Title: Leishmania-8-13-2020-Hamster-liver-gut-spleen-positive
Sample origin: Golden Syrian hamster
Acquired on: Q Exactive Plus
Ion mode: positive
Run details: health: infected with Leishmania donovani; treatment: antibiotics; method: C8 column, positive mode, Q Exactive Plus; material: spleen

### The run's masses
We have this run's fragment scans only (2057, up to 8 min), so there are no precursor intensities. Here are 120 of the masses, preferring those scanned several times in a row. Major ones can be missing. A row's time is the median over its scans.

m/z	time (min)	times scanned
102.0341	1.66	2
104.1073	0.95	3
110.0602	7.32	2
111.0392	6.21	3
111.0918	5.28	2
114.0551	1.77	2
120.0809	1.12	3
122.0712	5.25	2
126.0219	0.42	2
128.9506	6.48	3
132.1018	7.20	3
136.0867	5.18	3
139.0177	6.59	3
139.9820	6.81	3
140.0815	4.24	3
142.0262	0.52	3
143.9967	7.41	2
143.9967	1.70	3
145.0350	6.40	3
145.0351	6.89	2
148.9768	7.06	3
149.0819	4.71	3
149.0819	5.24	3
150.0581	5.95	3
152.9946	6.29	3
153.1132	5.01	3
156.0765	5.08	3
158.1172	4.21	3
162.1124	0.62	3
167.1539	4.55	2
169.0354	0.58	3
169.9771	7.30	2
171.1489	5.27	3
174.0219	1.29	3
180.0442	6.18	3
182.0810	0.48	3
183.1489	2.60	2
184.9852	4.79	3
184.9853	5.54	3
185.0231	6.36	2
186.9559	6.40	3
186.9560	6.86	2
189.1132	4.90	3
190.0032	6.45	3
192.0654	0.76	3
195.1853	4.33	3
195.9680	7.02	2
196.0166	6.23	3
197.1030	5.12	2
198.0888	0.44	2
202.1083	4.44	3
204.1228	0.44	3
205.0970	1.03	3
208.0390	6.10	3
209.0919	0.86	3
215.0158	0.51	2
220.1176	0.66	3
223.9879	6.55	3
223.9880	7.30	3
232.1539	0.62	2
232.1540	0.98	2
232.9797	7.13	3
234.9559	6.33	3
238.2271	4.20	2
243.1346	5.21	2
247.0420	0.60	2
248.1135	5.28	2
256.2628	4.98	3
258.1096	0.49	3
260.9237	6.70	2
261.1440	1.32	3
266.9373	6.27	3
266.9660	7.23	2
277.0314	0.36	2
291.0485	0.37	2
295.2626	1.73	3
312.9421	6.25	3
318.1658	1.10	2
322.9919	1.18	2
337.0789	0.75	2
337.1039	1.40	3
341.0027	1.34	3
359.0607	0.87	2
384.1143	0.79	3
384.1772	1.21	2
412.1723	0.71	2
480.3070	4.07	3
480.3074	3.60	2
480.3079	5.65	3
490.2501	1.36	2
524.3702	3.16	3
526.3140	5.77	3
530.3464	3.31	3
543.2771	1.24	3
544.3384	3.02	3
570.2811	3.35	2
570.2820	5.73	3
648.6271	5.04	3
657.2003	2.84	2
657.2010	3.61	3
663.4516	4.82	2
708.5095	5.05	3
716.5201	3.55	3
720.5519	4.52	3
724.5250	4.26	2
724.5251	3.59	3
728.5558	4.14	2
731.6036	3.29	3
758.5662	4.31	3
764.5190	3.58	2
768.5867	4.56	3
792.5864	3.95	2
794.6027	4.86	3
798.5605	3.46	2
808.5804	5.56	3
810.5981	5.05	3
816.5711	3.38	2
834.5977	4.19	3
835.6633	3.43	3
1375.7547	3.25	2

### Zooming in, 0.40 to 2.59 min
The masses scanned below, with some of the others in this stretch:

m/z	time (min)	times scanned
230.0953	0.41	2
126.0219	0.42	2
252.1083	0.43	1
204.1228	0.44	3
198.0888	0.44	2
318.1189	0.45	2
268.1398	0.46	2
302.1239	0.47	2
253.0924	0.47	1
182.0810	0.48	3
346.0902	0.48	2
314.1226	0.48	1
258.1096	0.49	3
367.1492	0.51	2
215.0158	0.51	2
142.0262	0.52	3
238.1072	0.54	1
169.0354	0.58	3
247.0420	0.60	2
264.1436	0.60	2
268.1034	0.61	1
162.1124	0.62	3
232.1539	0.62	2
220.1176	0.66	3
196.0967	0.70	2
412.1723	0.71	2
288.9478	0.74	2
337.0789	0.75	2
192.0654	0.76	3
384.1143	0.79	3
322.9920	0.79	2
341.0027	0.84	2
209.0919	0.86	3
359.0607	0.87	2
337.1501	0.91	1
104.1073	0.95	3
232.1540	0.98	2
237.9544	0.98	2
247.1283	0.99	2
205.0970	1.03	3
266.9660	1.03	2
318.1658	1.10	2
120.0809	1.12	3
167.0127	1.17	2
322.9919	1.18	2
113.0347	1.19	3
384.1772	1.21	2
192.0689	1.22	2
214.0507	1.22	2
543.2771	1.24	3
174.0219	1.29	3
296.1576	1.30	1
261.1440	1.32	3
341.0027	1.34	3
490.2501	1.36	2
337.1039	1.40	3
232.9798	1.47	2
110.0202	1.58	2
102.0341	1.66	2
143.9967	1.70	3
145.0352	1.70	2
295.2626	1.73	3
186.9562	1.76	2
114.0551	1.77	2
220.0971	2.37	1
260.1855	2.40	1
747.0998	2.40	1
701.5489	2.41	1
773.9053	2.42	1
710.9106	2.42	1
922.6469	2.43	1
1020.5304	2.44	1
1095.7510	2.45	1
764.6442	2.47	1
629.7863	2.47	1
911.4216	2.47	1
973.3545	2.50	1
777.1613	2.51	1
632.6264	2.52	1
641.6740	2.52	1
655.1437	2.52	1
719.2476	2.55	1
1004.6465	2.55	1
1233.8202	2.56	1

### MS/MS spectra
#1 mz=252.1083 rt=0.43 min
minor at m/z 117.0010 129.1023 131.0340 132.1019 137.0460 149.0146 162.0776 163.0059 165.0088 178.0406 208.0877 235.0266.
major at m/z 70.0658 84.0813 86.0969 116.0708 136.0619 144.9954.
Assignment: C10H14N5O3+; most likely C10H13N5O3 as [M+H]+. No structure assigned.
Peak assignments: 70.0658: C4H8N+; 84.0813: C5H10N+; 116.0708: C5H10NO2+; 136.0619: C5H6N5+; 137.0460: C5H5N4O+; 162.0776: C7H8N5+ (C3H6O3 lost)

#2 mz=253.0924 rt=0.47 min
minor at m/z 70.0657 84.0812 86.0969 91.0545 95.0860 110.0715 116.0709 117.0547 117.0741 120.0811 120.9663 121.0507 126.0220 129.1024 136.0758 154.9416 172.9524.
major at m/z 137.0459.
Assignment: Likely Deoxyinosine, O=c1[nH]cnc2c1ncn2C1CC(O)C(CO)O1 (C10H12N4O4, [M+H]+).
Structure candidates for C10H12N4O4 [M+H]+, most likely first: Deoxyinosine, O=c1[nH]cnc2c1ncn2C1CC(O)C(CO)O1 (71%); something else (29%)
Peak assignments: 70.0657: C4H8N+; 84.0812: C5H10N+; 116.0709: C5H10NO2+; 120.0811: C8H10N+; 136.0758: C8H10NO+; 137.0459: C5H5N4O+ (piece *n1cnc2c(=O)[nH]cnc21)

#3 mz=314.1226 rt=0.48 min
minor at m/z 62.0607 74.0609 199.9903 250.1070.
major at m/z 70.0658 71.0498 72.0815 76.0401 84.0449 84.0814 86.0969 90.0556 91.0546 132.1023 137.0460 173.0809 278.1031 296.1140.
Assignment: Tentative composition C14H20NO7+.
Peak assignments: 62.0607: C2H8NO+; 70.0658: C4H8N+; 71.0498: C4H7O+; 72.0815: C4H10N+; 74.0609: C3H8NO+; 76.0401: C2H6NO2+; 84.0449: C4H6NO+; 84.0814: C5H10N+; 86.0969: C5H12N+; 90.0556: C3H8NO2+; 91.0546: C7H7+; 132.1023: C6H14NO2+; 173.0809: C8H13O4+; 250.1070: C13H16NO4+ (CH2O2 + H2O lost); 278.1031: C14H16NO5+ (2 H2O lost); 296.1140: C14H18NO6+ (H2O lost)

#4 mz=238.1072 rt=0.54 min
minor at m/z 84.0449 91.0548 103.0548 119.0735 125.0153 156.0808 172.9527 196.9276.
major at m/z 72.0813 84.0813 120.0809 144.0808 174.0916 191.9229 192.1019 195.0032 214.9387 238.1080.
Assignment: Composition C12H16NO4+; not identified further.
Structure candidates for C12H15NO4 [M+H]+, most likely first: 2-[(2-methoxyacetyl)amino]-3-phenylpropanoic acid, COCC(=O)NC(Cc1ccccc1)C(=O)O (5%); 1-carboxyethylphenylalanine, CC(NC(Cc1ccccc1)C(=O)O)C(=O)O (4%); CC(C(=O)O)N1C(=O)C2C3CCC(C3)C2C1=O (3%); something else (88%)
Peak assignments: 72.0813: C4H10N+; 84.0449: C4H6NO+; 84.0813: C5H10N+; 91.0548: C7H7+; 103.0548: C8H7+; 119.0735: C8H9N+•; 120.0809: C8H10N+; 144.0808: C10H10N+ (C2H6O4 lost); 156.0808: C11H10N+; 174.0916: C11H12NO+ (CH2O2 + H2O lost); 192.1019: C11H14NO2+ (CH2O2 lost); 238.1080: C12H16NO4+ (precursor)

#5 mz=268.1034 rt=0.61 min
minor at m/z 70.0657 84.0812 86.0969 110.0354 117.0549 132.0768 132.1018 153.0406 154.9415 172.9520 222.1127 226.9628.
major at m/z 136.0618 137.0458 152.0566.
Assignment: C10H14N5O4+; most likely C10H13N5O4 as [M+H]+. No structure assigned. Likely class: Purine nucleosides.
Structure candidates for C10H13N5O4 [M+H]+, most likely first: 2'-Deoxyguanosine, N=c1nc(O)c2ncn(C3CC(O)C(CO)O3)c2[nH]1 (14%); something else (86%)
Peak assignments: 136.0618: C5H6N5+; 137.0458: C5H5N4O+; 152.0566: C5H6N5O+; 153.0406: C5H5N4O2+

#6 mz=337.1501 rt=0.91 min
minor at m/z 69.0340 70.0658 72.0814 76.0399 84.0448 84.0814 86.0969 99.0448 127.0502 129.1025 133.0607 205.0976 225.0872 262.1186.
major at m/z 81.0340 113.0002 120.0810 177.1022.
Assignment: C15H21N4O5+; most likely C15H20N4O5 as [M+H]+. No structure assigned. Likely class: Polypeptides.
Peak assignments: 69.0340: C4H5O+; 70.0658: C4H8N+; 76.0399: C2H6NO2+; 81.0340: C5H5O+; 84.0814: C5H10N+; 86.0969: C5H12N+; 99.0448: C5H7O2+; 120.0810: C8H10N+; 127.0502: C5H7N2O2+; 133.0607: C4H9N2O3+; 177.1022: C10H13N2O+; 205.0976: C11H13N2O2+; 225.0872: C10H13N2O4+

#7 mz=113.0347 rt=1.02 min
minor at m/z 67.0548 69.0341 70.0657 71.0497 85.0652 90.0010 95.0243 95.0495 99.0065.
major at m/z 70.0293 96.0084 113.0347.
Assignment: Composition C4H5N2O2+; not identified further.
Peak assignments: 70.0293: C3H4NO+ (HNCO lost); 95.0243: C4H3N2O+ (H2O lost); 96.0084: C4H2NO2+ (NH3 lost); 113.0347: C4H5N2O2+ (precursor)

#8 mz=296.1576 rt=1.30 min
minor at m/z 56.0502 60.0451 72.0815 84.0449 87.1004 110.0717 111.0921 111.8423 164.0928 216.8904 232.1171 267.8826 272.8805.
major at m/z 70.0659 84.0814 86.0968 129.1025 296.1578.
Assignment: C12H23N3NaO4+; most likely C12H23N3O4 as [M+Na]+. No structure assigned. This ion alone may not settle the call.
Peak assignments: 56.0502: C3H6N+; 60.0451: C2H6NO+; 70.0659: C4H8N+; 72.0815: C4H10N+; 84.0449: C4H6NO+; 84.0814: C5H10N+; 86.0968: C5H12N+; 110.0717: C5H8N3+; 111.0921: C6H11N2+; 129.1025: C6H13N2O+; 164.0928: C6H14NO4+; 296.1578: C12H23N3NaO4+ (precursor)

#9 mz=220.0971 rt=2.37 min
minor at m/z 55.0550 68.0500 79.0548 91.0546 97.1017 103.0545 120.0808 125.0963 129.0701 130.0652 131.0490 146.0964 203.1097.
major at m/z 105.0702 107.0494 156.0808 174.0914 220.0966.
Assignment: Composition C12H14NO3+; not identified further.
Peak assignments: 55.0550: C4H7+; 68.0500: C4H6N+; 79.0548: C6H7+; 91.0546: C7H7+; 103.0545: C8H7+; 105.0702: C8H9+; 107.0494: C7H7O+; 120.0808: C8H10N+; 129.0701: C10H9+ (C2H5NO3 lost); 130.0652: C9H8N+ (C3H6O3 lost); 131.0490: C9H7O+ (C3H7NO2 lost); 146.0964: C10H12N+ (C2H2O3 lost); 156.0808: C11H10N+ (CH2O2 + H2O lost); 174.0914: C11H12NO+ (CH2O2 lost); 220.0966: C12H14NO3+ (precursor)

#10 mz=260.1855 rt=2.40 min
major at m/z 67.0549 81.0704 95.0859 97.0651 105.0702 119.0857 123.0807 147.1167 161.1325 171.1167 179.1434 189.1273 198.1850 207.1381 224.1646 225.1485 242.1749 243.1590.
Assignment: Composition C13H26NO4+; not identified further.
Peak assignments: 67.0549: C5H7+; 81.0704: C6H9+; 95.0859: C7H11+; 97.0651: C6H9O+; 105.0702: C8H9+; 119.0857: C9H11+; 123.0807: C8H11O+; 147.1167: C11H15+; 161.1325: C12H17+; 171.1167: C13H15+; 179.1434: C12H19O+; 189.1273: C13H17O+; 198.1850: C12H24NO+ (CH2O3 lost); 207.1381: C13H19O2+ (2 H2O + NH3 lost); 224.1646: C13H22NO2+ (2 H2O lost); 225.1485: C13H21O3+ (H2O + NH3 lost); 242.1749: C13H24NO3+ (H2O lost); 243.1590: C13H23O4+ (NH3 lost)

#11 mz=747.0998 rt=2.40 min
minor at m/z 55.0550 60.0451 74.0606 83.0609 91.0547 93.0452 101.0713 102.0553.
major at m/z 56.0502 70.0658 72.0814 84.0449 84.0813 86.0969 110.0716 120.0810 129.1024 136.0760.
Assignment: Small ions: 120.0810 C8H10N+, 102.0553 C4H8NO2+, 101.0713 C4H9N2O+, 93.0452 C5H5N2+, 91.0547 C7H7+, 86.0969 C5H12N+, 84.0813 C5H10N+, 84.0449 C4H6NO+, 83.0609 C4H7N2+, 74.0606 C3H8NO+, 72.0814 C4H10N+, 70.0658 C4H8N+, 60.0451 C2H6NO+, 56.0502 C3H6N+, 55.0550 C4H7+. Commonly read as 120.0810 (phenylalanine immonium), 86.0969 (leucine or isoleucine immonium), 84.0813 (lysine or pipecolate immonium), though other structures fit.

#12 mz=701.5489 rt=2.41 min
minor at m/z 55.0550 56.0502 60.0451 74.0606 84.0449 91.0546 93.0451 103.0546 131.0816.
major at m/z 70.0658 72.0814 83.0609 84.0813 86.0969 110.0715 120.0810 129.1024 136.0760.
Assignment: Small ions: 131.0816 C5H11N2O2+, 120.0810 C8H10N+, 103.0546 C8H7+, 93.0451 C5H5N2+, 91.0546 C7H7+, 86.0969 C5H12N+, 84.0813 C5H10N+, 84.0449 C4H6NO+, 83.0609 C4H7N2+, 74.0606 C3H8NO+, 72.0814 C4H10N+, 70.0658 C4H8N+, 60.0451 C2H6NO+, 56.0502 C3H6N+, 55.0550 C4H7+. Commonly read as 120.0810 (phenylalanine immonium), 86.0969 (leucine or isoleucine immonium), 84.0813 (lysine or pipecolate immonium), though other structures fit.

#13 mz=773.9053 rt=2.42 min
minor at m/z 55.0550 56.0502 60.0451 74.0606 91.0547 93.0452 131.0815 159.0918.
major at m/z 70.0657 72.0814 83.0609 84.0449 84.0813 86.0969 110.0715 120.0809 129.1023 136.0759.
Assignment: Small ions: 159.0918 C10H11N2+, 131.0815 C5H11N2O2+, 120.0809 C8H10N+, 93.0452 C5H5N2+, 91.0547 C7H7+, 86.0969 C5H12N+, 84.0813 C5H10N+, 84.0449 C4H6NO+, 83.0609 C4H7N2+, 74.0606 C3H8NO+, 72.0814 C4H10N+, 70.0657 C4H8N+, 60.0451 C2H6NO+, 56.0502 C3H6N+, 55.0550 C4H7+. Commonly read as 120.0809 (phenylalanine immonium), 86.0969 (leucine or isoleucine immonium), 84.0813 (lysine or pipecolate immonium), though other structures fit.

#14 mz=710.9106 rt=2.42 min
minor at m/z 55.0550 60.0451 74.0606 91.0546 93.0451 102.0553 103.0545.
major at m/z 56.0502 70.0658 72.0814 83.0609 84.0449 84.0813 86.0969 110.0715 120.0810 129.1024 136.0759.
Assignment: Small ions: 120.0810 C8H10N+, 103.0545 C8H7+, 102.0553 C4H8NO2+, 93.0451 C5H5N2+, 91.0546 C7H7+, 86.0969 C5H12N+, 84.0813 C5H10N+, 84.0449 C4H6NO+, 83.0609 C4H7N2+, 74.0606 C3H8NO+, 72.0814 C4H10N+, 70.0658 C4H8N+, 60.0451 C2H6NO+, 56.0502 C3H6N+, 55.0550 C4H7+. Commonly read as 120.0810 (phenylalanine immonium), 86.0969 (leucine or isoleucine immonium), 84.0813 (lysine or pipecolate immonium), though other structures fit.

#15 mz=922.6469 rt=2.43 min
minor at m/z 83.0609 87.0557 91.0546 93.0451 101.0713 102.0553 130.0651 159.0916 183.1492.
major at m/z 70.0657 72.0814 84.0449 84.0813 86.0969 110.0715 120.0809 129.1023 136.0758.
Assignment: Small ions: 159.0916 C10H11N2+, 130.0651 C9H8N+, 120.0809 C8H10N+, 102.0553 C4H8NO2+, 101.0713 C4H9N2O+, 93.0451 C5H5N2+, 91.0546 C7H7+, 87.0557 C3H7N2O+, 86.0969 C5H12N+, 84.0813 C5H10N+, 84.0449 C4H6NO+, 83.0609 C4H7N2+, 72.0814 C4H10N+, 70.0657 C4H8N+. Commonly read as 120.0809 (phenylalanine immonium), 86.0969 (leucine or isoleucine immonium), 84.0813 (lysine or pipecolate immonium), though other structures fit.

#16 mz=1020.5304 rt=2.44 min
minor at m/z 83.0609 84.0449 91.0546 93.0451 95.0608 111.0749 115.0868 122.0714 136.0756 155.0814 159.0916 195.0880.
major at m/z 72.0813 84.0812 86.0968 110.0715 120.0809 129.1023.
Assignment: Small ions: 159.0916 C10H11N2+, 122.0714 C6H8N3+, 120.0809 C8H10N+, 115.0868 C5H11N2O+, 110.0715 C5H8N3+, 95.0608 C5H7N2+, 93.0451 C5H5N2+, 91.0546 C7H7+, 86.0968 C5H12N+, 84.0812 C5H10N+, 84.0449 C4H6NO+, 83.0609 C4H7N2+, 72.0813 C4H10N+. Commonly read as 120.0809 (phenylalanine immonium), 110.0715 (histidine immonium), 86.0968 (leucine or isoleucine immonium), though other structures fit.

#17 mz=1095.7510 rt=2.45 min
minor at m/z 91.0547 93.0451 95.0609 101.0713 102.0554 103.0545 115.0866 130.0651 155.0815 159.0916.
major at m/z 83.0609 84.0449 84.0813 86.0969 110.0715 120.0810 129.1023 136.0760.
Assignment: Small ions: 159.0916 C10H11N2+, 130.0651 C9H8N+, 120.0810 C8H10N+, 115.0866 C5H11N2O+, 103.0545 C8H7+, 102.0554 C4H8NO2+, 101.0713 C4H9N2O+, 95.0609 C5H7N2+, 93.0451 C5H5N2+, 91.0547 C7H7+, 86.0969 C5H12N+, 84.0813 C5H10N+, 84.0449 C4H6NO+, 83.0609 C4H7N2+. Commonly read as 120.0810 (phenylalanine immonium), 86.0969 (leucine or isoleucine immonium), 84.0813 (lysine or pipecolate immonium), though other structures fit.

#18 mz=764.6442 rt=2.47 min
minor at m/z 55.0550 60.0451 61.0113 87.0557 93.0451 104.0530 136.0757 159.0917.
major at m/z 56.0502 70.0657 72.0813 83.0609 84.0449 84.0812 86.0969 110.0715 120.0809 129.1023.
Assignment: Small ions: 159.0917 C10H11N2+, 120.0809 C8H10N+, 110.0715 C5H8N3+, 93.0451 C5H5N2+, 87.0557 C3H7N2O+, 86.0969 C5H12N+, 84.0812 C5H10N+, 84.0449 C4H6NO+, 83.0609 C4H7N2+, 72.0813 C4H10N+, 70.0657 C4H8N+, 60.0451 C2H6NO+, 56.0502 C3H6N+, 55.0550 C4H7+. Commonly read as 120.0809 (phenylalanine immonium), 110.0715 (histidine immonium), 86.0969 (leucine or isoleucine immonium), though other structures fit.

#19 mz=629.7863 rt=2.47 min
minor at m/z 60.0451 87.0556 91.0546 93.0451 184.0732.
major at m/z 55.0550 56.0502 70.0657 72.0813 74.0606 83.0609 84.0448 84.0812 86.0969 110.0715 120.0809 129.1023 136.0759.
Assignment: Small ions: 120.0809 C8H10N+, 93.0451 C5H5N2+, 91.0546 C7H7+, 87.0556 C3H7N2O+, 86.0969 C5H12N+, 84.0812 C5H10N+, 84.0448 C4H6NO+, 83.0609 C4H7N2+, 74.0606 C3H8NO+, 72.0813 C4H10N+, 70.0657 C4H8N+, 60.0451 C2H6NO+, 56.0502 C3H6N+, 55.0550 C4H7+. Commonly read as 120.0809 (phenylalanine immonium), 84.0812 (lysine or pipecolate immonium), 84.0448 (glutamate or glutamine fragment), though other structures fit.

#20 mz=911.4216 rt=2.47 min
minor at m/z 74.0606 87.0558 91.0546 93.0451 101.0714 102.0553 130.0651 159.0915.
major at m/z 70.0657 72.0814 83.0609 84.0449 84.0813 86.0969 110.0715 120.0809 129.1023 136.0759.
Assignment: Small ions: 159.0915 C10H11N2+, 130.0651 C9H8N+, 120.0809 C8H10N+, 102.0553 C4H8NO2+, 101.0714 C4H9N2O+, 93.0451 C5H5N2+, 91.0546 C7H7+, 87.0558 C3H7N2O+, 86.0969 C5H12N+, 84.0813 C5H10N+, 84.0449 C4H6NO+, 83.0609 C4H7N2+, 74.0606 C3H8NO+, 72.0814 C4H10N+, 70.0657 C4H8N+. Commonly read as 120.0809 (phenylalanine immonium), 86.0969 (leucine or isoleucine immonium), 84.0813 (lysine or pipecolate immonium), though other structures fit.

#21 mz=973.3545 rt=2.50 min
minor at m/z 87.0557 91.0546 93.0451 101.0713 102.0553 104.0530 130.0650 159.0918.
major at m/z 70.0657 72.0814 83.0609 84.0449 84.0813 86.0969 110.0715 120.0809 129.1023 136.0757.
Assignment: Small ions: 159.0918 C10H11N2+, 130.0650 C9H8N+, 120.0809 C8H10N+, 102.0553 C4H8NO2+, 101.0713 C4H9N2O+, 93.0451 C5H5N2+, 91.0546 C7H7+, 87.0557 C3H7N2O+, 86.0969 C5H12N+, 84.0813 C5H10N+, 84.0449 C4H6NO+, 83.0609 C4H7N2+, 72.0814 C4H10N+, 70.0657 C4H8N+. Commonly read as 120.0809 (phenylalanine immonium), 86.0969 (leucine or isoleucine immonium), 84.0813 (lysine or pipecolate immonium), though other structures fit.

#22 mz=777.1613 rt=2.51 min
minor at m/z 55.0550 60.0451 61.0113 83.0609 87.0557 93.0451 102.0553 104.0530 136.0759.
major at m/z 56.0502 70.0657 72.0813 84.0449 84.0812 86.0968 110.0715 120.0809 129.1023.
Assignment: Small ions: 120.0809 C8H10N+, 110.0715 C5H8N3+, 102.0553 C4H8NO2+, 93.0451 C5H5N2+, 87.0557 C3H7N2O+, 86.0968 C5H12N+, 84.0812 C5H10N+, 84.0449 C4H6NO+, 83.0609 C4H7N2+, 72.0813 C4H10N+, 70.0657 C4H8N+, 60.0451 C2H6NO+, 56.0502 C3H6N+, 55.0550 C4H7+. Commonly read as 120.0809 (phenylalanine immonium), 110.0715 (histidine immonium), 86.0968 (leucine or isoleucine immonium), though other structures fit.

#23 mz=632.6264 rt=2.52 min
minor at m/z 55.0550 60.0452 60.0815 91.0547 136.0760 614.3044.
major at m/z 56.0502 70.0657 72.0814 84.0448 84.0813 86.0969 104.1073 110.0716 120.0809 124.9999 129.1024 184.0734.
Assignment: Small ions: 120.0809 C8H10N+, 104.1073 C5H14NO+, 91.0547 C7H7+, 86.0969 C5H12N+, 84.0813 C5H10N+, 84.0448 C4H6NO+, 72.0814 C4H10N+, 70.0657 C4H8N+, 60.0815 C3H10N+, 60.0452 C2H6NO+, 56.0502 C3H6N+, 55.0550 C4H7+. Commonly read as 120.0809 (phenylalanine immonium), 104.1073 (choline), 84.0813 (lysine or pipecolate immonium), though other structures fit.

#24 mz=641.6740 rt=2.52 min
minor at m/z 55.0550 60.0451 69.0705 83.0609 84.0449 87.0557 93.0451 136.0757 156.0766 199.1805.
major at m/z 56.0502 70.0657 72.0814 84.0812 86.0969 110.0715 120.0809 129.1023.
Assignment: Small ions: 156.0766 C6H10N3O2+, 120.0809 C8H10N+, 93.0451 C5H5N2+, 87.0557 C3H7N2O+, 86.0969 C5H12N+, 84.0812 C5H10N+, 84.0449 C4H6NO+, 83.0609 C4H7N2+, 72.0814 C4H10N+, 70.0657 C4H8N+, 69.0705 C5H9+, 60.0451 C2H6NO+, 56.0502 C3H6N+, 55.0550 C4H7+. Commonly read as 120.0809 (phenylalanine immonium), 86.0969 (leucine or isoleucine immonium), 84.0812 (lysine or pipecolate immonium), though other structures fit.

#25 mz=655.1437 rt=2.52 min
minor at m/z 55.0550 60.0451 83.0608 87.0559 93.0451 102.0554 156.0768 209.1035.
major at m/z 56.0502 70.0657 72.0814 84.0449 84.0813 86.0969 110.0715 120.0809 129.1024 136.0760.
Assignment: Small ions: 156.0768 C6H10N3O2+, 120.0809 C8H10N+, 102.0554 C4H8NO2+, 93.0451 C5H5N2+, 87.0559 C3H7N2O+, 86.0969 C5H12N+, 84.0813 C5H10N+, 84.0449 C4H6NO+, 83.0608 C4H7N2+, 72.0814 C4H10N+, 70.0657 C4H8N+, 60.0451 C2H6NO+, 56.0502 C3H6N+, 55.0550 C4H7+. Commonly read as 120.0809 (phenylalanine immonium), 84.0813 (lysine or pipecolate immonium), 84.0449 (glutamate or glutamine fragment), though other structures fit.

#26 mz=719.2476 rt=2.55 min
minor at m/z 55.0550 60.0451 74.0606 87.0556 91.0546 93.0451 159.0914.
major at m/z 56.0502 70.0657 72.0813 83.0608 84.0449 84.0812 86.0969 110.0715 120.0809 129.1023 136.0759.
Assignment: Small ions: 159.0914 C10H11N2+, 120.0809 C8H10N+, 93.0451 C5H5N2+, 91.0546 C7H7+, 87.0556 C3H7N2O+, 86.0969 C5H12N+, 84.0812 C5H10N+, 84.0449 C4H6NO+, 83.0608 C4H7N2+, 74.0606 C3H8NO+, 72.0813 C4H10N+, 70.0657 C4H8N+, 60.0451 C2H6NO+, 56.0502 C3H6N+, 55.0550 C4H7+. Commonly read as 120.0809 (phenylalanine immonium), 84.0812 (lysine or pipecolate immonium), 84.0449 (glutamate or glutamine fragment), though other structures fit.

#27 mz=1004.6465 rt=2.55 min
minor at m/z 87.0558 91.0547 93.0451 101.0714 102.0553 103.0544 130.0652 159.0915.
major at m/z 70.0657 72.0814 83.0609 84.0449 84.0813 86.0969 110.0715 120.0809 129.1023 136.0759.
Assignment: Small ions: 159.0915 C10H11N2+, 130.0652 C9H8N+, 120.0809 C8H10N+, 103.0544 C8H7+, 102.0553 C4H8NO2+, 101.0714 C4H9N2O+, 93.0451 C5H5N2+, 91.0547 C7H7+, 87.0558 C3H7N2O+, 86.0969 C5H12N+, 84.0813 C5H10N+, 84.0449 C4H6NO+, 83.0609 C4H7N2+, 72.0814 C4H10N+, 70.0657 C4H8N+. Commonly read as 120.0809 (phenylalanine immonium), 84.0813 (lysine or pipecolate immonium), 84.0449 (glutamate or glutamine fragment), though other structures fit.

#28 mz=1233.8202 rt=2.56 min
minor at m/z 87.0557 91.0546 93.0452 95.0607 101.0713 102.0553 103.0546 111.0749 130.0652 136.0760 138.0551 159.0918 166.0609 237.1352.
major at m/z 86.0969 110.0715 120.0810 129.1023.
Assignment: Small ions: 159.0918 C10H11N2+, 130.0652 C9H8N+, 120.0810 C8H10N+, 102.0553 C4H8NO2+, 101.0713 C4H9N2O+, 95.0607 C5H7N2+, 93.0452 C5H5N2+, 91.0546 C7H7+, 86.0969 C5H12N+. Commonly read as 120.0810 (phenylalanine immonium), 86.0969 (leucine or isoleucine immonium), though other structures fit.

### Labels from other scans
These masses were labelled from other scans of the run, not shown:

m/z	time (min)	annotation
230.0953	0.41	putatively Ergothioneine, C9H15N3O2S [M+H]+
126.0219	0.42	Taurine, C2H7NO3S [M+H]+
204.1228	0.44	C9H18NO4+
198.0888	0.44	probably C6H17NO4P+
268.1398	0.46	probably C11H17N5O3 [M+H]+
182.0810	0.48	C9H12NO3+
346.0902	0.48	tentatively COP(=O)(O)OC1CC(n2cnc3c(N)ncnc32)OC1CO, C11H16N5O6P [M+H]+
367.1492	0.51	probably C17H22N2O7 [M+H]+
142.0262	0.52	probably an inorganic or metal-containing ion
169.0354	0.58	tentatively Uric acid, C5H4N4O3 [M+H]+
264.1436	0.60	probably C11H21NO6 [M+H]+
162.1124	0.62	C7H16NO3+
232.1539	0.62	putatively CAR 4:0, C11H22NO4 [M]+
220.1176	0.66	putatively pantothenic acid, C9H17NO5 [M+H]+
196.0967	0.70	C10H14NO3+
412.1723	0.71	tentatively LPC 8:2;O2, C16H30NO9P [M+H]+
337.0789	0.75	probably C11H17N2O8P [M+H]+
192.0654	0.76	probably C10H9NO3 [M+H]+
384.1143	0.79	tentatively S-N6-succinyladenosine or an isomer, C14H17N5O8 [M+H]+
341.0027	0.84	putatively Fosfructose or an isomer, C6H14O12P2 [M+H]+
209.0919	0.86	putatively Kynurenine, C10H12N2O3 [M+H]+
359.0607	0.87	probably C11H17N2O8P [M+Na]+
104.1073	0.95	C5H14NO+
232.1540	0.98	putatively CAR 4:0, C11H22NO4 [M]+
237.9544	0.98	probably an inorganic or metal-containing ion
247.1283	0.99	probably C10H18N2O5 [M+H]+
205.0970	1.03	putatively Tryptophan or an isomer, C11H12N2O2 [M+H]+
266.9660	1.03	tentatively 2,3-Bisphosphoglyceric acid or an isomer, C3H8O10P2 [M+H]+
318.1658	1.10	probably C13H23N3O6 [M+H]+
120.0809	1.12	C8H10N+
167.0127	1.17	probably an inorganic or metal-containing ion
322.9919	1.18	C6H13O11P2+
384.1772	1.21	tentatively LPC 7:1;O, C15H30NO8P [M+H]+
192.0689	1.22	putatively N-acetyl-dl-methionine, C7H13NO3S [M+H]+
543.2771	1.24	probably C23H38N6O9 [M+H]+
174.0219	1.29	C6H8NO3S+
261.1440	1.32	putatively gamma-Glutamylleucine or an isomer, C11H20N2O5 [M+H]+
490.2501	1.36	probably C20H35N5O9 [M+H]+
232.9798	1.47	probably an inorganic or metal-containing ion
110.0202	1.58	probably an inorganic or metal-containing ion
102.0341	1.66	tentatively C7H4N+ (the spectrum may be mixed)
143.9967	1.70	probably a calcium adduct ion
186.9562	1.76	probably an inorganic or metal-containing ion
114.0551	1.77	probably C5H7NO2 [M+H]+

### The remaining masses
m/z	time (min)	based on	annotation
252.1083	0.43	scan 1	probably C10H13N5O3 [M+H]+
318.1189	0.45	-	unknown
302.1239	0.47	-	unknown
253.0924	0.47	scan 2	likely Deoxyinosine, C10H12N4O4 [M+H]+
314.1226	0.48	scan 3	tentatively C14H20NO7+
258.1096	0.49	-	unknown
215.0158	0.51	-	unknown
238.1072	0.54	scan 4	C12H16NO4+
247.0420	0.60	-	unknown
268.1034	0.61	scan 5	probably C10H13N5O4 [M+H]+
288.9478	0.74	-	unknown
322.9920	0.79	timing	probably [M+H-H2O]+ of the molecule that gives 341.0027 (putatively Fosfructose or an isomer)
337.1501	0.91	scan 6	probably C15H20N4O5 [M+H]+
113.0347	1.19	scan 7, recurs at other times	C4H5N2O2+ (perhaps background, or a peak's tail)
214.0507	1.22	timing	probably [M+Na]+ of the molecule that gives 192.0689 (putatively N-acetyl-dl-methionine)
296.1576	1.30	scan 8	probably C12H23N3O4 [M+Na]+
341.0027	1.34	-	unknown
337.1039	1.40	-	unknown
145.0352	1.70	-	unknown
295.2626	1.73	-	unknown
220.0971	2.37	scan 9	C12H14NO3+
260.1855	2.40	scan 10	C13H26NO4+
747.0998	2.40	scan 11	unknown
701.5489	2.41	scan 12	unknown
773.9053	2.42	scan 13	unknown
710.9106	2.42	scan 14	unknown
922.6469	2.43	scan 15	unknown
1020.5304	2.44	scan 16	unknown
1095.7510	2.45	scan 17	unknown
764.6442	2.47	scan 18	unknown
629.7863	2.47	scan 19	unknown
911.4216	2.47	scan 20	unknown
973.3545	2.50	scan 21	unknown
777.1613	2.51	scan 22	unknown
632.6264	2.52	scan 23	unknown
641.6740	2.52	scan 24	unknown
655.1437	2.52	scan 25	unknown
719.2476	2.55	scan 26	unknown
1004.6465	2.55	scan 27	unknown
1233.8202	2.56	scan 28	unknown

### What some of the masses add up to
- At 0.84 min, 2 masses probably come from one molecule, putatively Fosfructose or an isomer (C6H14O12P2): 341.0027 [M+H]+ and 322.9920 [M+H-H2O]+.
- At 1.22 min, 2 masses probably come from one molecule, putatively N-acetyl-dl-methionine (C7H13NO3S): 192.0689 [M+H]+ and 214.0507 [M+Na]+.